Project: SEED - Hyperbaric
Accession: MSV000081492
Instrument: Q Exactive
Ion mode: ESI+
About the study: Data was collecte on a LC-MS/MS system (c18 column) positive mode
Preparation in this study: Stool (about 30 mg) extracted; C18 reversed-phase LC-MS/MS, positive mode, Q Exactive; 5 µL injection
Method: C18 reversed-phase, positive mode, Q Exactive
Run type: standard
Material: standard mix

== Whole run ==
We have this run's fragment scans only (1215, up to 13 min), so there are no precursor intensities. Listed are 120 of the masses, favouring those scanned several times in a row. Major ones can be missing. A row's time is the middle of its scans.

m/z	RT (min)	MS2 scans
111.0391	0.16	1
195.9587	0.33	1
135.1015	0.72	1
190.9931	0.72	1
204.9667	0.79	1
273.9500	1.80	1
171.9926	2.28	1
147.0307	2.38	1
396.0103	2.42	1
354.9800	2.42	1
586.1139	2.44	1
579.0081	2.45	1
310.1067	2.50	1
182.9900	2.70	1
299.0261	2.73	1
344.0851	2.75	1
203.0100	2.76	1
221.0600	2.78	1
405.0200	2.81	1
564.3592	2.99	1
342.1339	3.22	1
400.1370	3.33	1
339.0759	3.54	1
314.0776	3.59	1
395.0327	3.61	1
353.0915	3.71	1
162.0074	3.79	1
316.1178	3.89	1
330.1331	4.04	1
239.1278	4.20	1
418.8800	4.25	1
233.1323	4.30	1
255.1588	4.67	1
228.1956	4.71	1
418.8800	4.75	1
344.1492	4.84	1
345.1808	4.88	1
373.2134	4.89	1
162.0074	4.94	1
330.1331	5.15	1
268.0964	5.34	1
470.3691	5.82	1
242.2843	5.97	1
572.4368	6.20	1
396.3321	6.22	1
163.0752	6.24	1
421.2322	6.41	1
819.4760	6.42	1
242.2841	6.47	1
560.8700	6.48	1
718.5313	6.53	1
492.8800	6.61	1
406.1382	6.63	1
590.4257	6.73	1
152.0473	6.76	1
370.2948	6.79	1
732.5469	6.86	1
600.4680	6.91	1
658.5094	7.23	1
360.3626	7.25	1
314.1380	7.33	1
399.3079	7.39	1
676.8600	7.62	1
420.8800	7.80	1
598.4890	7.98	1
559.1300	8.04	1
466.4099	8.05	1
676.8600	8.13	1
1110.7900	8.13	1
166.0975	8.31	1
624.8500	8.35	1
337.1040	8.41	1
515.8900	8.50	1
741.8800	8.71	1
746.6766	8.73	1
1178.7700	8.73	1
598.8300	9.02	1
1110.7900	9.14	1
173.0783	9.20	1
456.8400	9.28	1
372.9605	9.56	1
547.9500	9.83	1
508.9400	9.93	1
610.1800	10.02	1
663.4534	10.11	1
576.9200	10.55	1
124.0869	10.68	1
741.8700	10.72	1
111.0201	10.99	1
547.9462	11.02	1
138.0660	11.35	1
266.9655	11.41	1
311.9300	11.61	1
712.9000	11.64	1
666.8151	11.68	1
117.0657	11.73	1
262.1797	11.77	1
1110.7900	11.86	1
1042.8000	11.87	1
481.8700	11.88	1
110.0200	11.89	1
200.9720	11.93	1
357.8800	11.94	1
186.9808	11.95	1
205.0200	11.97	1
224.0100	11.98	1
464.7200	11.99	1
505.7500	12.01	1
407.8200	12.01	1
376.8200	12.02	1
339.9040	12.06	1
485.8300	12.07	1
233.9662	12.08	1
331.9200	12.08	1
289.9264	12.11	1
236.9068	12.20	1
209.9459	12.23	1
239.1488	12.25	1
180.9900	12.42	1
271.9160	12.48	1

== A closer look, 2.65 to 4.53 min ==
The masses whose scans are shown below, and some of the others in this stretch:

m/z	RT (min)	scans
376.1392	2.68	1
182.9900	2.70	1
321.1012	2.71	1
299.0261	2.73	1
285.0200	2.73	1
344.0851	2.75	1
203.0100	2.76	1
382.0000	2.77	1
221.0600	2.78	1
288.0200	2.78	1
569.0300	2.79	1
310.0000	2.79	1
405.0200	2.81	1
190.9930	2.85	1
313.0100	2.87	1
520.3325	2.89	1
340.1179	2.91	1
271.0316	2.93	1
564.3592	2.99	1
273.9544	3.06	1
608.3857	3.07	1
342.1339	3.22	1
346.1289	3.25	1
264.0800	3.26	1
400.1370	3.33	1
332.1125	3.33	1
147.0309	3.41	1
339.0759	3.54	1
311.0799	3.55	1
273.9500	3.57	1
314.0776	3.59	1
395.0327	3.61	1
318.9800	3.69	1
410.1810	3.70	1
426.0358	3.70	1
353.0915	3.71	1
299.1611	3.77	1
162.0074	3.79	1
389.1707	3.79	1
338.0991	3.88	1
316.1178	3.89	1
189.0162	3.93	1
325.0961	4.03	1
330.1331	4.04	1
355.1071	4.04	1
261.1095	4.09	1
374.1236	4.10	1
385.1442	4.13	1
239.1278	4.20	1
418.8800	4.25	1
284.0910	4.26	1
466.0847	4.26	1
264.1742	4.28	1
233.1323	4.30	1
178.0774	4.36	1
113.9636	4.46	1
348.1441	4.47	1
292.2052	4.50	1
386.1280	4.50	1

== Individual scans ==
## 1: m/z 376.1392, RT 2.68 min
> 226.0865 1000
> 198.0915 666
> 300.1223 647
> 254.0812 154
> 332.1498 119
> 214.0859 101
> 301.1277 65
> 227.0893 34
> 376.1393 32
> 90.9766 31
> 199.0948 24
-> Ion formula C19H22NO7+; adduct and structure open.
Peak formulas, by exact mass:
m/z 376.1393 precursor
m/z 332.1498 C18H22NO5+ (CO2 lost)
m/z 300.1223 C17H18NO4+ (C2H4O3 lost)
m/z 254.0812 C15H12NO3+ (C4H10O4 lost)
m/z 226.0865 C14H12NO2+ (C5H10O5 lost)
m/z 214.0859 C13H12NO2+ (C6H10O5 lost)
m/z 198.0915 C13H12NO+ (C6H10O6 lost)

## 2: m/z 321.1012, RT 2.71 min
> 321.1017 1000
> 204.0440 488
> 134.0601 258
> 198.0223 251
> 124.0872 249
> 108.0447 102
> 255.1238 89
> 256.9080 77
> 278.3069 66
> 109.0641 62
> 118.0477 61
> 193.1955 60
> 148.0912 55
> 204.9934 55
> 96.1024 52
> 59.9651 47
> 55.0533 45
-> N4-Acetylsulfamethazine, CC(=O)Nc1ccc(S(=O)(=O)Nc2nc(C)cc(C)n2)cc1; C14H16N4O3S, [M+H]+. No standard was run. Likely class: Benzene and substituted derivatives.
Candidates for C14H16N4O3S [M+H]+, with the chance of each:
N4-Acetylsulfamethazine, CC(=O)Nc1ccc(S(=O)(=O)Nc2nc(C)cc(C)n2)cc1 (96%)
not listed (4%)
Peak formulas, by exact mass:
m/z 321.1017 precursor
m/z 255.1238 C14H15N4O+ (H2O2S lost)
m/z 204.0440 C6H10N3O3S+ (C8H7N lost)
m/z 198.0223 C8H8NO3S+ (C6H9N3 lost)
m/z 134.0601 C8H8NO+ (C6H9N3O2S lost)
m/z 124.0872 C6H10N3+ (C8H7NO3S lost)
m/z 109.0641 C7H9O+
m/z 108.0447 C6H6NO+
m/z 55.0533 C4H7+

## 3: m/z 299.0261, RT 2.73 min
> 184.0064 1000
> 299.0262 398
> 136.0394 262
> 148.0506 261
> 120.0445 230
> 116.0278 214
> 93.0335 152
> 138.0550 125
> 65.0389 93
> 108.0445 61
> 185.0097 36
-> Level 3: related to the [M+H]+ ion of sulfamethizole, Cc1nnc(NS(=O)(=O)c2ccc(N)cc2)s1, with +CO (+27.9949 Da). So [M+H]+ of C10H10N4O3S2. The formula is firmer than the structure.
Peak formulas, by exact mass:
m/z 299.0262 precursor
m/z 184.0064 C7H6NO3S+ (C3H5N3S lost)
m/z 148.0506 C7H6N3O+ (C3H5NO2S2 lost)
m/z 138.0550 C7H8NO2+ (C3H3N3OS2 lost)
m/z 136.0394 C7H6NO2+ (C3H5N3OS2 lost)
m/z 120.0445 C7H6NO+ (C3H5N3O2S2 lost)
m/z 116.0278 C3H6N3S+ (C7H5NO3S lost)
m/z 108.0445 C6H6NO+ (C4H5N3O2S2 lost)
m/z 93.0335 C6H5O+
m/z 65.0389 C5H5+

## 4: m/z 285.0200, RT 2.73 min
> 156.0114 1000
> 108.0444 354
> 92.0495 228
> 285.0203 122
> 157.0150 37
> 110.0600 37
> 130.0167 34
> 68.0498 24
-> Level 2: Sulfachloropyridazine | C10H9ClN4O2S | [M+H]+ | Nc1ccc(S(=O)(=O)Nc2ccc(Cl)nn2)cc1 Alternative with the same formula: Sulfaclozine (Nc1ccc(S(=O)(=O)Nc2cncc(Cl)n2)cc1). Belongs to Benzene and substituted derivatives.
Peak formulas, by exact mass:
m/z 285.0203 precursor
m/z 156.0114 C6H6NO2S+ (C4H4ClN3 lost)
m/z 130.0167 C4H5ClN3+ (C6H5NO2S lost)
m/z 110.0600 C6H8NO+ (C4H2ClN3OS lost)
m/z 108.0444 C6H6NO+ (C4H4ClN3OS lost)
m/z 92.0495 C6H6N+ (C4H4ClN3O2S lost)
m/z 68.0498 C4H6N+

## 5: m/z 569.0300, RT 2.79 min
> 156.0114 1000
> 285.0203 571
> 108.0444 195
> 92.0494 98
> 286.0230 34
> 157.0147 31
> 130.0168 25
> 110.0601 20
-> Appears at about the same time as scan 4, and together they fit one molecule, C10H9ClN4O2S, as [M+H]+ there and [2M+H]+ here. So this ion is probably C20H19Cl2N8O4S2+.
Peak formulas, by exact mass:
m/z 108.0444 C6H6NO+
m/z 92.0494 C6H6N+

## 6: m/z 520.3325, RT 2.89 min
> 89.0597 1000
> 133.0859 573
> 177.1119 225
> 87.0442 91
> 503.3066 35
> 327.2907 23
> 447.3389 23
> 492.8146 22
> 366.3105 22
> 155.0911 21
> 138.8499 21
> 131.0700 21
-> [M+NH4]+, C22H46O12, OCCOCCOCCOCCOCCOCCOCCOCCOCCOCCOCCO, undecaethylene glycol [level 2].
Peak formulas, by exact mass:
m/z 503.3066 C22H47O12+ (NH3 lost)
m/z 177.1119 C8H17O4+
m/z 133.0859 C6H13O3+
m/z 131.0700 C6H11O3+
m/z 89.0597 C4H9O2+
m/z 87.0442 C4H7O2+

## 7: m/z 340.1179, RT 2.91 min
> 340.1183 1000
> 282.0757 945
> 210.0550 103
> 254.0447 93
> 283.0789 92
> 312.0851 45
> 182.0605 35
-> Best ion formula, uncertain: C19H18NO5+.
Peak formulas, by exact mass:
m/z 340.1183 precursor
m/z 312.0851 C17H14NO5+ (C2H4 lost)
m/z 282.0757 C16H12NO4+ (C3H6O lost)
m/z 254.0447 C14H8NO4+ (C5H10O lost)
m/z 210.0550 C13H8NO2+ (C6H10O3 lost)

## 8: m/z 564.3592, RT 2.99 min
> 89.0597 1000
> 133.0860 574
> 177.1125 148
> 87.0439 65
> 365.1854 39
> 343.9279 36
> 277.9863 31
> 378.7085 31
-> dodecaethylene glycol, OCCOCCOCCOCCOCCOCCOCCOCCOCCOCCOCCOCCO; C24H50O13, [M+NH4]+. No standard was run. Likely class: Organooxygen compounds.
Candidates for C24H50O13 [M+NH4]+, with the chance of each:
dodecaethylene glycol, OCCOCCOCCOCCOCCOCCOCCOCCOCCOCCOCCOCCO (96%)
not listed (4%)
Peak formulas, by exact mass:
m/z 177.1125 C8H17O4+
m/z 133.0860 C6H13O3+
m/z 89.0597 C4H9O2+
m/z 87.0439 C4H7O2+

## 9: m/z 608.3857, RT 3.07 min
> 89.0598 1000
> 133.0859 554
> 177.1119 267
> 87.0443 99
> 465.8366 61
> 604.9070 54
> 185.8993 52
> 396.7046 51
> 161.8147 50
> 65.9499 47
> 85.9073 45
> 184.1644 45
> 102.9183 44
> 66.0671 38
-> HO-PEG13-OH, OCCOCCOCCOCCOCCOCCOCCOCCOCCOCCOCCOCCOCCO; C26H54O14, [M+NH4]+. No standard was run. Likely class: Organooxygen compounds.
Candidates for C26H54O14 [M+NH4]+, with the chance of each:
HO-PEG13-OH, OCCOCCOCCOCCOCCOCCOCCOCCOCCOCCOCCOCCOCCO (94%)
not listed (6%)
Peak formulas, by exact mass:
m/z 177.1119 C8H17O4+
m/z 133.0859 C6H13O3+
m/z 89.0598 C4H9O2+
m/z 87.0443 C4H7O2+

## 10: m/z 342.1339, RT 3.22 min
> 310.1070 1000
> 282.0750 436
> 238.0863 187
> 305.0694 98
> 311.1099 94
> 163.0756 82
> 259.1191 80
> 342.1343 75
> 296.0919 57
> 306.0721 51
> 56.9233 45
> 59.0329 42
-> Best ion formula, uncertain: C19H20NO5+.
Peak formulas, by exact mass:
m/z 342.1343 precursor
m/z 310.1070 C18H16NO4+ (CH4O lost)
m/z 296.0919 C17H14NO4+ (C2H6O lost)
m/z 282.0750 C16H12NO4+ (C3H8O lost)
m/z 238.0863 C15H12NO2+ (C4H8O3 lost)
m/z 163.0756 C10H11O2+ (C9H9NO3 lost)

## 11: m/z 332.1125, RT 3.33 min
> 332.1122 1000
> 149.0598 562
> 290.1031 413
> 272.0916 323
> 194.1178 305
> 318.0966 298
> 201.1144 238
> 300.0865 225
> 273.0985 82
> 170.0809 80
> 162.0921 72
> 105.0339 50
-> Formula C17H17NO6 ([M+H]+), rings plus double bonds: 10. No structure assigned.
Peak formulas, by exact mass:
m/z 332.1122 precursor
m/z 318.0966 C16H16NO6+ (CH2 lost)
m/z 300.0865 C16H14NO5+ (CH4O lost)
m/z 290.1031 C15H16NO5+ (C2H2O lost)
m/z 273.0985 C15H15NO4+•
m/z 272.0916 C15H14NO4+ (C2H4O2 lost)
m/z 201.1144 C13H15NO+•
m/z 170.0809 C8H12NO3+ (C9H6O3 lost)
m/z 162.0921 C10H12NO+ (C7H6O5 lost)
m/z 149.0598 C9H9O2+ (C8H9NO4 lost)
m/z 105.0339 C7H5O+

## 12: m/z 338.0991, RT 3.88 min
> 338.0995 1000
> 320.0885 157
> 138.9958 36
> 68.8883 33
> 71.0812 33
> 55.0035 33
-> Likely formula C17H17NO5 ([M+Na]+, ion C17H17NNaO5+). Another ion of the same compound would help confirm this.
Peak formulas, by exact mass:
m/z 338.0995 precursor
m/z 320.0885 C17H15NNaO4+ (H2O lost)

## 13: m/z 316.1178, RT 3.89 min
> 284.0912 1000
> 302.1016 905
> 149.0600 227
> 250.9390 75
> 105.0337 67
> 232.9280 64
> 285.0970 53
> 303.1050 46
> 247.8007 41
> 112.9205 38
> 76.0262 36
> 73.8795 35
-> Elutes with scan 12, and together they fit one molecule, C17H17NO5, as [M+Na]+ there and [M+H]+ here. That would make the ion C17H18NO5+.
Peak formulas, by exact mass:
m/z 302.1016 C16H16NO5+ (CH2 lost)
m/z 284.0912 C16H14NO4+ (CH4O lost)
m/z 149.0600 C9H9O2+ (C8H9NO3 lost)
m/z 105.0337 C7H5O+

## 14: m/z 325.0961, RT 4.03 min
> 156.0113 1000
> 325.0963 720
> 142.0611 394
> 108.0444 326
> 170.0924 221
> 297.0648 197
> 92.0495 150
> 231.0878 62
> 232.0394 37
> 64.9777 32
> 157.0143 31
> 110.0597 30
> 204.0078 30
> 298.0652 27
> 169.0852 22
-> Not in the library, but it fragments like sulfacytine (CCn1ccc(NS(=O)(=O)c2ccc(N)cc2)nc1=O) offset by +30.0106 = +CH2O. So [M+H]+ of C13H16N4O4S. The formula is firmer than the structure.
Peak formulas, by exact mass:
m/z 325.0963 precursor
m/z 170.0924 C7H12N3O2+ (C6H5NO2S lost)
m/z 156.0113 C6H6NO2S+ (C7H11N3O2 lost)
m/z 142.0611 C5H8N3O2+ (C8H9NO2S lost)
m/z 110.0597 C6H8NO+
m/z 108.0444 C6H6NO+
m/z 92.0495 C6H6N+

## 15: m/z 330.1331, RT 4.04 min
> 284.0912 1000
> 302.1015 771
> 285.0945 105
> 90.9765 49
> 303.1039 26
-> Likely formula C18H19NO5 ([M+H]+, ion C18H20NO5+).
Peak formulas, by exact mass:
m/z 302.1015 C16H16NO5+ (C2H4 lost)
m/z 284.0912 C16H14NO4+ (C2H6O lost)

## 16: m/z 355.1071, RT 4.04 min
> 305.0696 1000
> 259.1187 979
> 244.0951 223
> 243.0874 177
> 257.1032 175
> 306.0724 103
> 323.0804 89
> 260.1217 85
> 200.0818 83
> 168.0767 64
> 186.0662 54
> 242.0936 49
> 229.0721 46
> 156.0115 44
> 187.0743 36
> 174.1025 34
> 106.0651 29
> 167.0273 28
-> Likely formula C14H18N4O5S ([M+H]+, ion C14H19N4O5S+).
Peak formulas, by exact mass:
m/z 323.0804 C13H15N4O4S+ (CH4O lost)
m/z 305.0696 C13H13N4O3S+
m/z 259.1187 C13H15N4O2+ (CH4O3S lost)
m/z 257.1032 C13H13N4O2+
m/z 244.0951 C12H12N4O2+•
m/z 243.0874 C12H11N4O2+
m/z 242.0936 C13H12N3O2+
m/z 229.0721 C11H9N4O2+
m/z 200.0818 C11H10N3O+ (C3H9NO4S lost)
m/z 186.0662 C10H8N3O+ (C4H11NO4S lost)
m/z 168.0767 C7H10N3O2+ (C7H9NO3S lost)
m/z 156.0115 C6H6NO2S+ (C8H13N3O3 lost)

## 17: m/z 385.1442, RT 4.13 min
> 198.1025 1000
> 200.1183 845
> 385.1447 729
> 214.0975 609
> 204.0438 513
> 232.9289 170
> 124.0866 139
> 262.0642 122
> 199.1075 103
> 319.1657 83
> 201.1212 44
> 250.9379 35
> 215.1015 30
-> Likely formula C18H20N6O2S ([M+H]+, ion C18H21N6O2S+). Likely class: Benzene and substituted derivatives.
Candidates for C18H20N6O2S [M+H]+, with the chance of each:
Cc1cc(C)nc(Nc2ccc(S(=O)(=O)Nc3nc(C)cc(C)n3)cc2)n1 (in silico) (23%)
not listed (77%)
Peak formulas, by exact mass:
m/z 385.1447 precursor
m/z 319.1657 C18H19N6+ (H2O2S lost)
m/z 262.0642 C12H12N3O2S+ (C6H9N3 lost)
m/z 214.0975 C12H12N3O+ (C6H9N3OS lost)
m/z 200.1183 C12H14N3+ (C6H7N3O2S lost)
m/z 124.0866 C6H10N3+

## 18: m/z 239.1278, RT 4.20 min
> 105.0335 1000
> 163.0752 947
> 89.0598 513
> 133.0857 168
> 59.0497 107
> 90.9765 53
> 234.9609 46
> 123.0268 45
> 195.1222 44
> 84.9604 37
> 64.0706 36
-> Likely formula C13H18O4 ([M+H]+, ion C13H19O4+).
Candidates for C13H18O4 [M+H]+, with the chance of each:
2-[2-(2-methoxyethoxy)ethoxy]-1-phenylethanone, COCCOCCOCC(=O)c1ccccc1 (14%)
1-(2-hydroxypropoxy)propan-2-yl benzoate, CC(O)COCC(C)OC(=O)c1ccccc1 (9%)
not listed (77%)
Peak formulas, by exact mass:
m/z 163.0752 C10H11O2+ (C3H8O2 lost)
m/z 133.0857 C6H13O3+ (C7H6O lost)
m/z 105.0335 C7H5O+ (C6H14O3 lost)
m/z 89.0598 C4H9O2+ (C9H10O2 lost)
m/z 59.0497 C3H7O+ (C10H12O3 lost)

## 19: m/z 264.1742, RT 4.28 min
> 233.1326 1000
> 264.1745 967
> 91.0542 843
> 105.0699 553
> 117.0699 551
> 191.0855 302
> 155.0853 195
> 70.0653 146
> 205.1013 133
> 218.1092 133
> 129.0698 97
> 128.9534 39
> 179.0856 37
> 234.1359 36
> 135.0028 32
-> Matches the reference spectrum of Nortriptyline. Formula C19H21N, ion [M+H]+, structure CNCCC=C1c2ccccc2CCc2ccccc21.
Peak formulas, by exact mass:
m/z 264.1745 precursor
m/z 233.1326 C18H17+ (CH5N lost)
m/z 218.1092 C17H14+•
m/z 205.1013 C16H13+ (C3H9N lost)
m/z 191.0855 C15H11+ (C4H11N lost)
m/z 179.0856 C14H11+ (C5H11N lost)
m/z 155.0853 C12H11+ (C7H11N lost)
m/z 129.0698 C10H9+ (C9H13N lost)
m/z 117.0699 C9H9+ (C10H13N lost)
m/z 105.0699 C8H9+ (C11H13N lost)
m/z 91.0542 C7H7+ benzyl/tropylium
m/z 70.0653 C4H8N+ (C15H14 lost)

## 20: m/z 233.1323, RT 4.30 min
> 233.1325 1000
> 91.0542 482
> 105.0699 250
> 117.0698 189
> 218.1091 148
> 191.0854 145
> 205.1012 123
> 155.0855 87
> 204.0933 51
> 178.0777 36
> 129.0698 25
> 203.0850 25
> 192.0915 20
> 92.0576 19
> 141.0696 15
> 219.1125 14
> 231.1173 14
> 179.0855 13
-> Ion formula C18H17+; adduct and structure open.
Peak formulas, by exact mass:
m/z 233.1325 precursor
m/z 218.1091 C17H14+•
m/z 205.1012 C16H13+ (C2H4 lost)
m/z 204.0933 C16H12+•
m/z 203.0850 C16H11+ (C2H6 lost)
m/z 191.0854 C15H11+ (C3H6 lost)
m/z 155.0855 C12H11+ (C6H6 lost)
m/z 129.0698 C10H9+ (C8H8 lost)
m/z 117.0698 C9H9+ (C9H8 lost)
m/z 105.0699 C8H9+ (C10H8 lost)
m/z 91.0542 C7H7+ (C11H10 lost)

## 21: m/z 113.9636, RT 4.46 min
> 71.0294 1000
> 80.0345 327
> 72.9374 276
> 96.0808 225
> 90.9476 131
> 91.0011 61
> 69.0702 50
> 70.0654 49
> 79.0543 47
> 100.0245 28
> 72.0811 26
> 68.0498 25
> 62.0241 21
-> No formula scored well. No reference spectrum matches.

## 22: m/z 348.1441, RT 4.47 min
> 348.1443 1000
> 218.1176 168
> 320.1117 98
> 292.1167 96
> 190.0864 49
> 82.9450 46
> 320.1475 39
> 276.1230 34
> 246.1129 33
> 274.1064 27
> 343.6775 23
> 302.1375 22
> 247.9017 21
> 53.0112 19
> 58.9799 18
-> Formula only (level 4): C18H21NO6, [M+H]+.
Peak formulas, by exact mass:
m/z 348.1443 precursor
m/z 320.1475 C17H22NO5+ (CO lost)
m/z 320.1117 C16H18NO6+ (C2H4 lost)
m/z 302.1375 C17H20NO4+ (CH2O2 lost)
m/z 292.1167 C15H18NO5+ (C3H4O lost)
m/z 276.1230 C15H18NO4+ (C3H4O2 lost)
m/z 274.1064 C15H16NO4+ (C3H6O2 lost)
m/z 246.1129 C14H16NO3+ (C4H6O3 lost)
m/z 218.1176 C13H16NO2+ (C5H6O4 lost)
m/z 190.0864 C11H12NO2+ (C7H10O4 lost)

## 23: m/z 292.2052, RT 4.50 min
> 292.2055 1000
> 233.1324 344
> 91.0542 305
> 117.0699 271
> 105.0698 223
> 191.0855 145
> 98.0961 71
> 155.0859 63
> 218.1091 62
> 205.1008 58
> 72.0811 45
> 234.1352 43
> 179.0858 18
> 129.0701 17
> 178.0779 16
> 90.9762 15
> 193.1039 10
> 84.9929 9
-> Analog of Nortriptyline (CNCCC=C1c2ccccc2CCc2ccccc21); mass difference +28.0313, +C2H4. So [M+H]+ of C21H25N. Treat the relationship as a lead only.
Peak formulas, by exact mass:
m/z 292.2055 precursor
m/z 233.1324 C18H17+ (C3H9N lost)
m/z 218.1091 C17H14+•
m/z 205.1008 C16H13+ (C5H13N lost)
m/z 191.0855 C15H11+ (C6H15N lost)
m/z 179.0858 C14H11+ (C7H15N lost)
m/z 155.0859 C12H11+ (C9H15N lost)
m/z 129.0701 C10H9+ (C11H17N lost)
m/z 117.0699 C9H9+ (C12H17N lost)
m/z 105.0698 C8H9+ (C13H17N lost)
m/z 98.0961 C6H12N+ (C15H14 lost)
m/z 91.0542 C7H7+
m/z 72.0811 C4H10N+

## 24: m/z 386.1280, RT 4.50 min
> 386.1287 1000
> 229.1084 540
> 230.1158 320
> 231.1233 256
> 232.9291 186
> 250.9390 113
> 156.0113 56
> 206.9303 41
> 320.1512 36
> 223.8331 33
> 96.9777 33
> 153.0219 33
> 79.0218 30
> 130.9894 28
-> Likely formula C18H19N5O3S ([M+H]+, ion C18H20N5O3S+). Likely class: Benzene and substituted derivatives.
Candidates for C18H19N5O3S [M+H]+, with the chance of each:
Nc1ccc(S(=O)(=O)Nc2nc3ccccc3nc2N2CCOCC2)cc1 (11%)
not listed (89%)
Peak formulas, by exact mass:
m/z 386.1287 precursor
m/z 320.1512 C18H18N5O+ (H2O2S lost)
m/z 231.1233 C12H15N4O+ (C6H5NO2S lost)
m/z 230.1158 C12H14N4O+•
m/z 229.1084 C12H13N4O+ (C6H7NO2S lost)
m/z 156.0113 C6H6NO2S+
m/z 79.0218 C2H7OS+

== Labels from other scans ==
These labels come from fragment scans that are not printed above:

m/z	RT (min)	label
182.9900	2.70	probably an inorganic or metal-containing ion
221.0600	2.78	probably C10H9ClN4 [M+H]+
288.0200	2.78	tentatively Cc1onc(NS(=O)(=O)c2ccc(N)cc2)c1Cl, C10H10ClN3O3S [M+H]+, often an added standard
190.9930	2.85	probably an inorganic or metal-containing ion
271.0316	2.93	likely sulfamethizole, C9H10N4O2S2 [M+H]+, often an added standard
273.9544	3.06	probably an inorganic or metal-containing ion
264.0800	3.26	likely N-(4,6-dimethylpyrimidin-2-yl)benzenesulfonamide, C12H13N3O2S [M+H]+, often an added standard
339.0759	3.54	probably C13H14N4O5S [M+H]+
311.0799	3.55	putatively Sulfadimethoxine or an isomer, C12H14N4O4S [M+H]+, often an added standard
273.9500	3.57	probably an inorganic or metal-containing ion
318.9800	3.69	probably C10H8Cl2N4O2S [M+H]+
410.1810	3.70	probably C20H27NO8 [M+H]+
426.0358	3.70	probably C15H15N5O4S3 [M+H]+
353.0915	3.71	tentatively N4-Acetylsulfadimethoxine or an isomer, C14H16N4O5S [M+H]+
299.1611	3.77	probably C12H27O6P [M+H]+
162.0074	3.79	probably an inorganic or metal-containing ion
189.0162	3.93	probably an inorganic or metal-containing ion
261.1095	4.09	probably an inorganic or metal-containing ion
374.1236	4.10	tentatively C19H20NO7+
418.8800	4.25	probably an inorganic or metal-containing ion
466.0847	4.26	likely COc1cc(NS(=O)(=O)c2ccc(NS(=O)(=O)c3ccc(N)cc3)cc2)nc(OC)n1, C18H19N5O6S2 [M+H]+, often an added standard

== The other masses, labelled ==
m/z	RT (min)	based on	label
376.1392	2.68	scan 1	C19H22NO7+
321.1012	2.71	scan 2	N4-Acetylsulfamethazine, C14H16N4O3S [M+H]+
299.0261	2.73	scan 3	probably C10H10N4O3S2 [M+H]+
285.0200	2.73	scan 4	putatively Sulfachloropyridazine or an isomer, C10H9ClN4O2S [M+H]+, often an added standard
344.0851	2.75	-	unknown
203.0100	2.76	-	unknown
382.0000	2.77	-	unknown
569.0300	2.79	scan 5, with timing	probably [2M+H]+ of the molecule that gives 285.0200 (putatively Sulfachloropyridazine or an isomer), often an added standard
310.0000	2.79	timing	probably [M+Na]+ of the molecule that gives 288.0200 (tentatively Cc1onc(NS(=O)(=O)c2ccc(N)cc2)c1Cl), often an added standard
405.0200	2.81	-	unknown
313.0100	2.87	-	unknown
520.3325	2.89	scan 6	putatively undecaethylene glycol, C22H46O12 [M+NH4]+, usually a lab contaminant
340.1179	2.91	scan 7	tentatively C19H18NO5+
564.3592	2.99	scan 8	dodecaethylene glycol, C24H50O13 [M+NH4]+, usually a lab contaminant
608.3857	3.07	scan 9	HO-PEG13-OH, C26H54O14 [M+NH4]+, usually a lab contaminant
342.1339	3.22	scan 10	tentatively C19H20NO5+
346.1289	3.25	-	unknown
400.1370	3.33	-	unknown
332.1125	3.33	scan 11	probably C17H17NO6 [M+H]+
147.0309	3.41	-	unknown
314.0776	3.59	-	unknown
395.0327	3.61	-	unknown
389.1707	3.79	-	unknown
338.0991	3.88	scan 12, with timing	probably [M+Na]+ of the molecule that gives 316.1178 (C17H17NO5)
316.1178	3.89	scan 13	probably C17H17NO5 [M+H]+
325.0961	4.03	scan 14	probably C13H16N4O4S [M+H]+
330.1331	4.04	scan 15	probably C18H19NO5 [M+H]+
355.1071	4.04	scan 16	probably C14H18N4O5S [M+H]+
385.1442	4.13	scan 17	probably C18H20N6O2S [M+H]+
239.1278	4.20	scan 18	probably C13H18O4 [M+H]+
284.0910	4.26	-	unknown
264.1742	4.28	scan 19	putatively Nortriptyline, C19H21N [M+H]+
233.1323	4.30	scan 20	C18H17+
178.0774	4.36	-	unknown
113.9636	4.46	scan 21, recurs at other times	unknown (perhaps background, or a peak's tail)
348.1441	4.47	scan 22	probably C18H21NO6 [M+H]+
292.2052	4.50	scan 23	probably C21H25N [M+H]+
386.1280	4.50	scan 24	probably C18H19N5O3S [M+H]+

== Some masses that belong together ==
- At 2.73 min, 2 masses probably come from one molecule, putatively Sulfachloropyridazine or an isomer (C10H9ClN4O2S), often an added standard: 285.0200 [M+H]+ and 569.0300 [2M+H]+.
- At 2.78 min, 2 masses probably come from one molecule, tentatively Cc1onc(NS(=O)(=O)c2ccc(N)cc2)c1Cl (C10H10ClN3O3S), often an added standard: 288.0200 [M+H]+ and 310.0000 [M+Na]+.
- At 3.89 min, 2 masses probably come from one molecule, C17H17NO5: 316.1178 [M+H]+ and 338.0991 [M+Na]+.